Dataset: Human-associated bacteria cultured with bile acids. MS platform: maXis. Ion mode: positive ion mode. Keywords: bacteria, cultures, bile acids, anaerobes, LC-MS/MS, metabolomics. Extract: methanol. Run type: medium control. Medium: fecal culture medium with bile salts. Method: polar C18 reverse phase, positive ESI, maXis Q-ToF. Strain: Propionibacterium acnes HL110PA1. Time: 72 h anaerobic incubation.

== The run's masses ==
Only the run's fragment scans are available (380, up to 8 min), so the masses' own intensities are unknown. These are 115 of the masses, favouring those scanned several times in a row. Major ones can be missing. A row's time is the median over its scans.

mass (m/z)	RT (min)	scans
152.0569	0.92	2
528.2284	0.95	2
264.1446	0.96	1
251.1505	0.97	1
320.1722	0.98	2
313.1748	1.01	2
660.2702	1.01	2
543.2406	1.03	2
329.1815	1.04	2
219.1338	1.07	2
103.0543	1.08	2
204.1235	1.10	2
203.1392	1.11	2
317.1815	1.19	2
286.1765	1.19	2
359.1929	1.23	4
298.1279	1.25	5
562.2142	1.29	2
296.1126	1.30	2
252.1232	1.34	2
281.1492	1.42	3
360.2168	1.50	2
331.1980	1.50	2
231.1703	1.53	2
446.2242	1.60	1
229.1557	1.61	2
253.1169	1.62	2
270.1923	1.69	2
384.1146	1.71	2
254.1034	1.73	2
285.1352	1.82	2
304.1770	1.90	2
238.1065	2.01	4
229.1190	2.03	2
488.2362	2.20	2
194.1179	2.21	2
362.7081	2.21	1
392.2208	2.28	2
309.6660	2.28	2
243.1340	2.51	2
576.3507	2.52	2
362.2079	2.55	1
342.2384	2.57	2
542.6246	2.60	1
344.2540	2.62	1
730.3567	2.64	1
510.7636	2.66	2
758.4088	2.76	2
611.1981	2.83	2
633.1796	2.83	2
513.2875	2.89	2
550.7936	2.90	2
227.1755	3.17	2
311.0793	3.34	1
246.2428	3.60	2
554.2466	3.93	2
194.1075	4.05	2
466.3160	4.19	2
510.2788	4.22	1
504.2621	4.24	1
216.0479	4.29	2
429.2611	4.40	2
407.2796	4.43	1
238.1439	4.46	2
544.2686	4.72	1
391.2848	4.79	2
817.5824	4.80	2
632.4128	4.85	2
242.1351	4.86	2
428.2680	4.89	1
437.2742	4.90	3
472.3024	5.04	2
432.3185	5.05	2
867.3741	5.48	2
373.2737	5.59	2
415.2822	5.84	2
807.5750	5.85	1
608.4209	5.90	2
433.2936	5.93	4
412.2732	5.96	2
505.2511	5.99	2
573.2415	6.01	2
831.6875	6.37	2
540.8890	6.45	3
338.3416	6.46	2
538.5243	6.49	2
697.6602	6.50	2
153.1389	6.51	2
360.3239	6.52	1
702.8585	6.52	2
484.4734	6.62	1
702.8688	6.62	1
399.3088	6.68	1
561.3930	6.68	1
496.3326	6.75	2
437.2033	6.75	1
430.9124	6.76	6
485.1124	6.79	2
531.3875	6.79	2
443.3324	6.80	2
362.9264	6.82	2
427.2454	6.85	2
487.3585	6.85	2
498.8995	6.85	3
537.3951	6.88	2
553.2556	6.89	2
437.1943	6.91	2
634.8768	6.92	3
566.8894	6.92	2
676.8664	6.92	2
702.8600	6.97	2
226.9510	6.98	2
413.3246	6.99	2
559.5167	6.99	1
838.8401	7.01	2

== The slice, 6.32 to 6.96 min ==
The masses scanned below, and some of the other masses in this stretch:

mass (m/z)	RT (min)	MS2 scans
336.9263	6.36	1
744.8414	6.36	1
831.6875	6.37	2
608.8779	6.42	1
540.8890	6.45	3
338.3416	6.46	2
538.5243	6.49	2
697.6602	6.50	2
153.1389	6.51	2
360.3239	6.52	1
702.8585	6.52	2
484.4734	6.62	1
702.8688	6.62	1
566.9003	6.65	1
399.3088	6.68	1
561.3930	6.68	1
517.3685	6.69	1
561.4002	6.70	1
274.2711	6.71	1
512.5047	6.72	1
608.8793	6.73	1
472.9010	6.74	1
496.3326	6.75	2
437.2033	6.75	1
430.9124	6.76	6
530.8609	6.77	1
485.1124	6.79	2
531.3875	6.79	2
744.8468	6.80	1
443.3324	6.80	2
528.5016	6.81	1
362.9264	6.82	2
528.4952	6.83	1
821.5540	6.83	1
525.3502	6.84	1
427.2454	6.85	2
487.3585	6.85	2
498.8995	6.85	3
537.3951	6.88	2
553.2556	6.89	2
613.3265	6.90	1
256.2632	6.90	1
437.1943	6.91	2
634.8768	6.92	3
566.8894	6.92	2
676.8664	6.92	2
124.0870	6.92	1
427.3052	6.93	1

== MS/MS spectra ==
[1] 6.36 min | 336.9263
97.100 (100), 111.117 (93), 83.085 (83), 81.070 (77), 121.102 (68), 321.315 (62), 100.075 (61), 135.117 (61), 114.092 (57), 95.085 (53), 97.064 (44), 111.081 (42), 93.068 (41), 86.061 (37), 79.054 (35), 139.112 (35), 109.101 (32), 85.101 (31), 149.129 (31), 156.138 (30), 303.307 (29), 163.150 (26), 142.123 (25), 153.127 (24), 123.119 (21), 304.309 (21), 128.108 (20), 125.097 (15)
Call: Small ions: 135.117 C10H15+, 111.117 C8H15+, 109.101 C8H13+, 97.100 C7H13+, 95.085 C7H11+, 85.101 C6H13+, 83.085 C6H11+, 81.070 C6H9+, 79.054 C6H7+. No formula scored well. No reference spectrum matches.

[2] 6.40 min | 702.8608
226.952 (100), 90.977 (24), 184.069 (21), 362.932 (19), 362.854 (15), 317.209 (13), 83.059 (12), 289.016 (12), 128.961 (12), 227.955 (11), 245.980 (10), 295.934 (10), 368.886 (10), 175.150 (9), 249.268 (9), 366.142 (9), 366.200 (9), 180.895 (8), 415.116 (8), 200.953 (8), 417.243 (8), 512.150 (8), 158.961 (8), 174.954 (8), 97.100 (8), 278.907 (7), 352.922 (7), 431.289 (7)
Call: Likely salt cluster ion. This scan alone may not settle the call.

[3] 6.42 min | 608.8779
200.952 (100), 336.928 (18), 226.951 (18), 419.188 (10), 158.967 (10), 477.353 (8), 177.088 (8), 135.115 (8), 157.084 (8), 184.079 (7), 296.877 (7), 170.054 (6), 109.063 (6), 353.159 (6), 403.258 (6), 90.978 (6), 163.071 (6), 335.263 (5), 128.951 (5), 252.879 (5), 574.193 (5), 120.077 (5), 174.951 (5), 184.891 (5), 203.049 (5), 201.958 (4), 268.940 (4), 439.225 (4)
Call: Likely inorganic or metal-containing ion.

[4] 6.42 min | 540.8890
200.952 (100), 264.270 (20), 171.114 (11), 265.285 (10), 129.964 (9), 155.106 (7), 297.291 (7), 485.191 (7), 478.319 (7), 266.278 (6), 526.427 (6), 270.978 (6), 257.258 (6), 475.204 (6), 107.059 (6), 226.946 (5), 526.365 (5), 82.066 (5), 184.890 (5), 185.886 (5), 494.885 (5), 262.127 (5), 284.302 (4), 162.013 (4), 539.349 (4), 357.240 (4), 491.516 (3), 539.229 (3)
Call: Likely inorganic or metal-containing ion. This scan alone may not settle the call.

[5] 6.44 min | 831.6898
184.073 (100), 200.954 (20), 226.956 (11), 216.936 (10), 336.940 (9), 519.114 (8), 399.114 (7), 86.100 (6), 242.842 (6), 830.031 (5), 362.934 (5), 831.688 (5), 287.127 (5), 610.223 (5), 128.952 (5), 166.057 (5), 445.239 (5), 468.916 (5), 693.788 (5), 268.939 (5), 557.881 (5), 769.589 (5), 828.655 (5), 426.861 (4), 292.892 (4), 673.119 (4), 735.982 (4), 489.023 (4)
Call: Tentative composition C47H96N2O7P+.
Assigned peaks:
m/z 831.688 precursor
m/z 287.127 C17H19O4+
m/z 184.073 C5H15NO4P+

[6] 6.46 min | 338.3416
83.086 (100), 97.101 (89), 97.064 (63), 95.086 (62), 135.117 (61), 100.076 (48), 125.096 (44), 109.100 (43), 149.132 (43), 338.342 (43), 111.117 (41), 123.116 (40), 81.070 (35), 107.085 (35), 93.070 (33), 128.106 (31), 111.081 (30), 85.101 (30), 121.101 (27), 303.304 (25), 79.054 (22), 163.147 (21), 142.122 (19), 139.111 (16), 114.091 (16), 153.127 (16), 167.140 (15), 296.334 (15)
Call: Ion C22H44NO+, likely [M+H]+ of C22H43NO; structure open. Class: Fatty Acyls.
Assigned peaks:
m/z 338.342 precursor
m/z 303.304 C22H39+
m/z 163.147 C12H19+
m/z 153.127 C10H17O+
m/z 149.132 C11H17+
m/z 142.122 C8H16NO+
m/z 139.111 C9H15O+
m/z 135.117 C10H15+
m/z 125.096 C8H13O+
m/z 121.101 C9H13+
m/z 114.091 C6H12NO+
m/z 111.117 C8H15+
m/z 111.081 C7H11O+
m/z 109.100 C8H13+
m/z 107.085 C8H11+
m/z 100.076 C5H10NO+
m/z 97.101 C7H13+
m/z 97.064 C6H9O+
m/z 95.086 C7H11+
m/z 93.070 C7H9+
m/z 85.101 C6H13+
m/z 83.086 C6H11+
m/z 81.070 C6H9+
m/z 79.054 C6H7+

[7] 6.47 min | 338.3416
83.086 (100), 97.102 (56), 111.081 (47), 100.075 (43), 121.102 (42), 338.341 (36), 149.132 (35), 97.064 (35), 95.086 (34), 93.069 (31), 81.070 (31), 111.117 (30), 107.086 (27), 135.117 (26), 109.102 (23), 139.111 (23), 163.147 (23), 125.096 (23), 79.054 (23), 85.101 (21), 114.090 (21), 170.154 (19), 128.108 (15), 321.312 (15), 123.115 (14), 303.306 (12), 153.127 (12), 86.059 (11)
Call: Ion C22H44NO+, likely [M+H]+ of C22H43NO; structure open. Class: Fatty Acyls.
Assigned peaks:
m/z 338.341 precursor
m/z 303.306 C22H39+
m/z 170.154 C10H20NO+
m/z 153.127 C10H17O+
m/z 149.132 C11H17+
m/z 139.111 C9H15O+
m/z 135.117 C10H15+
m/z 128.108 C7H14NO+
m/z 125.096 C8H13O+
m/z 121.102 C9H13+
m/z 114.090 C6H12NO+
m/z 111.117 C8H15+
m/z 111.081 C7H11O+
m/z 109.102 C8H13+
m/z 107.086 C8H11+
m/z 100.075 C5H10NO+
m/z 97.102 C7H13+
m/z 97.064 C6H9O+
m/z 95.086 C7H11+
m/z 93.069 C7H9+
m/z 86.059 C4H8NO+
m/z 85.101 C6H13+
m/z 83.086 C6H11+
m/z 81.070 C6H9+
m/z 79.054 C6H7+

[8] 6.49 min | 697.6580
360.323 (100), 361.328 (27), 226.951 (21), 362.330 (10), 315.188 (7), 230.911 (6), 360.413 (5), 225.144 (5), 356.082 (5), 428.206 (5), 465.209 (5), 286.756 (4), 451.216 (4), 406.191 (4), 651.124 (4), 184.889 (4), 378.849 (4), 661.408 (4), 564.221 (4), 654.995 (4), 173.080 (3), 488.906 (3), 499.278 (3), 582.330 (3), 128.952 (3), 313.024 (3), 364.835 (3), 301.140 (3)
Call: Comes out with scan 6, and the two masses fit one molecule, C22H43NO, as [M+H]+ there and [2M+Na]+ here. That would make the ion C44H86N2NaO2+.
Assigned peaks:
m/z 360.323 C22H43NNaO+

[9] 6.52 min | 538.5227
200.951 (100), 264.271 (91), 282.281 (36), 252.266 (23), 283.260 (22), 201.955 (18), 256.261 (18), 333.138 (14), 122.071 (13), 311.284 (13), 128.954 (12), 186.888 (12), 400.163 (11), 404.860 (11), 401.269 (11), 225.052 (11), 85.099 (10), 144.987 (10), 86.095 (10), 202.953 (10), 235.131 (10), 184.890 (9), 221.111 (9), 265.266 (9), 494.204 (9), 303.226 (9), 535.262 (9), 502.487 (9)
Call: ceramide; Cer 18:1;O2/16:0; C34H67NO3; [M+H]+. Double-bond positions are not determined.

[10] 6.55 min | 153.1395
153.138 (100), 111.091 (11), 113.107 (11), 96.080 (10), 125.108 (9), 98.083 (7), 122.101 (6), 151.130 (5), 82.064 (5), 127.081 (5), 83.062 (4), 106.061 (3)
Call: Composition C9H17N2+; not identified further. This scan alone may not settle the call.

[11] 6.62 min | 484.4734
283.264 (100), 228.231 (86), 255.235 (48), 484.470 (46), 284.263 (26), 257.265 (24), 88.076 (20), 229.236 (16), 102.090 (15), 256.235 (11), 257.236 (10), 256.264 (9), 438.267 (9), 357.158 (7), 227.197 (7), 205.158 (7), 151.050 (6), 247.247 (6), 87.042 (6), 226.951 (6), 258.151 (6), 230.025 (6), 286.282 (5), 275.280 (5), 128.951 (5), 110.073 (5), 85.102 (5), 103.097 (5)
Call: Composition C30H62NO3+; not identified further. This scan alone may not settle the call.
Assigned peaks:
m/z 484.470 precursor
m/z 283.264 C18H35O2+
m/z 256.264 C16H34NO+
m/z 228.231 C14H30NO+
m/z 205.158 C14H21O+
m/z 88.076 C4H10NO+
m/z 85.102 C6H13+

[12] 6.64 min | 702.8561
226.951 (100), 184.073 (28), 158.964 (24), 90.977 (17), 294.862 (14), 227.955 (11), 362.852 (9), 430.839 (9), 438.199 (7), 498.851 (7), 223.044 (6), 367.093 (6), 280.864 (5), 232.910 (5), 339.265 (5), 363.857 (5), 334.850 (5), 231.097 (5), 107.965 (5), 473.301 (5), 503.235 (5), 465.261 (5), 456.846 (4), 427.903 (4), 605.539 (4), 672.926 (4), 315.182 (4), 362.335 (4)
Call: Probably not a sample metabolite as such: salt cluster ion, C7H14O21P2Na9+. This scan alone may not settle the call.

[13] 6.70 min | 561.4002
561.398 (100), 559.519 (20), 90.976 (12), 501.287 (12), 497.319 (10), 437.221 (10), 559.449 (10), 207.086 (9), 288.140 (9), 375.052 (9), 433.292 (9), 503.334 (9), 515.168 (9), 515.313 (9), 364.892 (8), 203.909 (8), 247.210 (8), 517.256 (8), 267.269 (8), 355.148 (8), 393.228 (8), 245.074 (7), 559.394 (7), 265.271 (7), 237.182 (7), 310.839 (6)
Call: Tentative composition C28H58NaO9+. This scan alone may not settle the call.

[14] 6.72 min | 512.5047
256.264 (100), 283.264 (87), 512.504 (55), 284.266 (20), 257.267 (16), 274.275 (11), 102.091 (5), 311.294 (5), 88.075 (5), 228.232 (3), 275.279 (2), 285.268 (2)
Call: Composition C32H66NO3+; not identified further.
Assigned peaks:
m/z 311.294 C20H39O2+
m/z 283.264 C18H35O2+
m/z 274.275 C16H36NO2+
m/z 256.264 C16H34NO+
m/z 102.091 C5H12NO+
m/z 88.075 C4H10NO+

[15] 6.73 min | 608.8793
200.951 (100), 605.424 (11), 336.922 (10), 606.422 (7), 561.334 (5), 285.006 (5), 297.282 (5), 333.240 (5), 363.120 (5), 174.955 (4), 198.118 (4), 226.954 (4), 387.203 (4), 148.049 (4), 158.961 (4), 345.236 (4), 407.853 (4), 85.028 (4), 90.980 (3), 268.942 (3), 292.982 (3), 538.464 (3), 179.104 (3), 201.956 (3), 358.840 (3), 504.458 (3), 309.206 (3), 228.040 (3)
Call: Likely inorganic or metal-containing ion. This scan alone may not settle the call.

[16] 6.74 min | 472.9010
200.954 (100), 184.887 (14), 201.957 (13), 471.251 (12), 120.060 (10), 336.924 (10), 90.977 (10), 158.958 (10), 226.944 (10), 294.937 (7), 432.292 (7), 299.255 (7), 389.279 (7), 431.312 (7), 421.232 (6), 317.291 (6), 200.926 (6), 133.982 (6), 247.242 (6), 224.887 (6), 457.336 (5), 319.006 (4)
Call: Likely inorganic or metal-containing ion. This scan alone may not settle the call.

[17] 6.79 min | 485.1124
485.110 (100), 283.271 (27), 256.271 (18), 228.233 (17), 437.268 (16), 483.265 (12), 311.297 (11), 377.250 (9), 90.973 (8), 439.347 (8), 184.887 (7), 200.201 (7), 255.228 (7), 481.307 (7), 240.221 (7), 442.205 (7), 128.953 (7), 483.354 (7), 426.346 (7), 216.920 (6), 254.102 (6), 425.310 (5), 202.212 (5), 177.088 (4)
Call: Tentative composition C23H21F3N2NaO3S+. This ion alone may not settle the call. Some main peaks are unassigned, so the spectrum may be mixed.

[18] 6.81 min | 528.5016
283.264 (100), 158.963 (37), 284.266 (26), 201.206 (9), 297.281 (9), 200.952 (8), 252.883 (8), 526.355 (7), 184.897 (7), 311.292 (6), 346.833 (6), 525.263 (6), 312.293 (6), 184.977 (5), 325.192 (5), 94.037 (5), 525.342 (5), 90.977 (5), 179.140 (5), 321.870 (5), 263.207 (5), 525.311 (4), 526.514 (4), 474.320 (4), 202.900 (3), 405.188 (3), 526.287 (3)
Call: Tentative composition C32H66NO4+. This scan alone may not settle the call.
Assigned peaks:
m/z 283.264 C18H35O2+
Structure candidates for C32H62O4 [M+NH4]+, most likely first:
ethyl 12-dodecanoyloxyoctadecanoate, CCCCCCCCCCCC(=O)OC(CCCCCC)CCCCCCCCCCC(=O)OCC 12%
4-tetradecanoyloxybutyl tetradecanoate, CCCCCCCCCCCCCC(=O)OCCCCOC(=O)CCCCCCCCCCCCC 10%
diundecan-6-yl decanedioate, CCCCCC(CCCCC)OC(=O)CCCCCCCCC(=O)OC(CCCCC)CCCCC 6%
3-tetradecanoyloxybutyl tetradecanoate, CCCCCCCCCCCCCC(=O)OCCC(C)OC(=O)CCCCCCCCCCCCC 4%
1-tridecanoyloxyhexyl tridecanoate, CCCCCCCCCCCCC(=O)OC(CCCCC)OC(=O)CCCCCCCCCCCC 3%
not listed 65%

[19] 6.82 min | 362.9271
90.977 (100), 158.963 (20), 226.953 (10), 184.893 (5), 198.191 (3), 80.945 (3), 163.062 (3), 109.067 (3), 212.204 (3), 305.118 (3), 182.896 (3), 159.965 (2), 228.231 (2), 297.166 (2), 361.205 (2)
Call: Likely salt cluster ion.

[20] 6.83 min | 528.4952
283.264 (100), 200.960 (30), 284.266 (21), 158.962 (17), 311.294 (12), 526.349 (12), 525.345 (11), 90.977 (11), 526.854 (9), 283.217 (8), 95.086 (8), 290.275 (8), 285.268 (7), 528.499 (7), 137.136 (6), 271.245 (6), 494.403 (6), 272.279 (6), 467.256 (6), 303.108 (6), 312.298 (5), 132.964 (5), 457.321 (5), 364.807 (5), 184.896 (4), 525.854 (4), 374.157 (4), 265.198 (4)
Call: Tentative composition C32H66NO4+. This scan alone may not settle the call.
Assigned peaks:
m/z 528.499 precursor
m/z 311.294 C20H39O2+
m/z 283.264 C18H35O2+
m/z 95.086 C7H11+
Structure candidates for C32H62O4 [M+NH4]+, most likely first:
4-tetradecanoyloxybutyl tetradecanoate, CCCCCCCCCCCCCC(=O)OCCCCOC(=O)CCCCCCCCCCCCC 7%
ethyl 12-dodecanoyloxyoctadecanoate, CCCCCCCCCCCC(=O)OC(CCCCCC)CCCCCCCCCCC(=O)OCC 6%
5-tetradecanoyloxyoctadecanoic acid, CCCCCCCCCCCCCC(=O)OC(CCCCCCCCCCCCC)CCCC(=O)O 5%
diundecan-6-yl decanedioate, CCCCCC(CCCCC)OC(=O)CCCCCCCCC(=O)OC(CCCCC)CCCCC 4%
3-tetradecanoyloxybutyl tetradecanoate, CCCCCCCCCCCCCC(=O)OCCC(C)OC(=O)CCCCCCCCCCCCC 4%
not listed 74%

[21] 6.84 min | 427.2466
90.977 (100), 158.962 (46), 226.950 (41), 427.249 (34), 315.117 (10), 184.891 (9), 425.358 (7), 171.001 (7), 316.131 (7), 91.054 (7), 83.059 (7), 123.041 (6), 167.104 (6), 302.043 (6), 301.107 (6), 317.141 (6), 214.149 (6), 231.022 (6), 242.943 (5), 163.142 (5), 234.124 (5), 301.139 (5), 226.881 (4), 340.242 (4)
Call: Tentative composition C24H36NaO5+. This scan alone may not settle the call. Some main peaks are unassigned, so the spectrum may be mixed.

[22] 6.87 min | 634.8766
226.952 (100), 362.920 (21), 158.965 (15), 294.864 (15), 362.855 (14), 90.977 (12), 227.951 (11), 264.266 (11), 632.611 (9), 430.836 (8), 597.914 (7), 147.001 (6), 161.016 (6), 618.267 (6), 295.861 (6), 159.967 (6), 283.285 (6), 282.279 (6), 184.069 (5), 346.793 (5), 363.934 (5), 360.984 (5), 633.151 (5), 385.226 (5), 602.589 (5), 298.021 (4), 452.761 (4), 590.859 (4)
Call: Likely salt cluster ion.

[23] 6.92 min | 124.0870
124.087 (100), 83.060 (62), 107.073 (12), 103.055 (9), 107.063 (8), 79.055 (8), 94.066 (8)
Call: Composition C6H10N3+; not identified further. Class: Diazines.
Assigned peaks:
m/z 124.087 precursor
m/z 83.060 C4H7N2+

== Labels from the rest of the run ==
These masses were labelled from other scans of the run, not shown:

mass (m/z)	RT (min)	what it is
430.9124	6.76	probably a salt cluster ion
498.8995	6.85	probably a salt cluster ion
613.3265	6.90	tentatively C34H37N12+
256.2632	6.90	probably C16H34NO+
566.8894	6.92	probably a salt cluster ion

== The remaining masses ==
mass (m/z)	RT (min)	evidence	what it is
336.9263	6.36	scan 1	not assigned
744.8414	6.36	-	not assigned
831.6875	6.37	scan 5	tentatively C47H96N2O7P+
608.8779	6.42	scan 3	probably an inorganic or metal-containing ion
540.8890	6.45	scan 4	probably an inorganic or metal-containing ion
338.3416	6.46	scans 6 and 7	probably C22H43NO [M+H]+
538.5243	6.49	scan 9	Cer 18:1;O2/16:0, C34H67NO3 [M+H]+
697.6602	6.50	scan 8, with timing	probably [2M+Na]+ of the molecule that gives 338.3416 (C22H43NO)
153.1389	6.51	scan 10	probably C9H17N2+
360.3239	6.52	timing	probably [M+Na]+ of the molecule that gives 338.3416 (C22H43NO)
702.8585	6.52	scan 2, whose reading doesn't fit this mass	not assigned
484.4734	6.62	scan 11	probably C30H62NO3+
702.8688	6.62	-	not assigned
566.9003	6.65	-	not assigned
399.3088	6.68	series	probably an ethoxylated polymer, in a series with steps of C2H4O
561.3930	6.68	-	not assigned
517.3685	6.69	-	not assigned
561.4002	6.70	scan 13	tentatively C28H58NaO9+
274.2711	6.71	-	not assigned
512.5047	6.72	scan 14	C32H66NO3+
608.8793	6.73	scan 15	probably an inorganic or metal-containing ion
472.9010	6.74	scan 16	probably an inorganic or metal-containing ion
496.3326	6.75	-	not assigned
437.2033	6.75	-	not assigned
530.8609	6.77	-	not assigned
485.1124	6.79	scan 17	tentatively C23H21F3N2NaO3S+ (the spectrum may be mixed)
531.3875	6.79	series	probably an ethoxylated polymer, in a series with steps of C2H4O
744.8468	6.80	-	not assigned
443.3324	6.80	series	probably an ethoxylated polymer, in a series with steps of C2H4O
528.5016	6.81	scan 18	tentatively C32H66NO4+
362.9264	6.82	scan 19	probably a salt cluster ion
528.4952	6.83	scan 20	tentatively C32H66NO4+
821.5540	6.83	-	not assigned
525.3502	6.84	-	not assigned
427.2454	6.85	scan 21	tentatively C24H36NaO5+ (the spectrum may be mixed)
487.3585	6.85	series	probably an ethoxylated polymer, in a series with steps of C2H4O
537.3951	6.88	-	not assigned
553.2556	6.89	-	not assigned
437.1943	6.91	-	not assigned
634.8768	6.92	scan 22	probably a salt cluster ion
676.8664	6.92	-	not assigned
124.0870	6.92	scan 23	C6H10N3+
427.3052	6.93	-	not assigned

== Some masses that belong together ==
- At 6.46 min, 3 masses probably come from one molecule, C22H43NO: 338.3416 [M+H]+, 360.3239 [M+Na]+ and 697.6602 [2M+Na]+.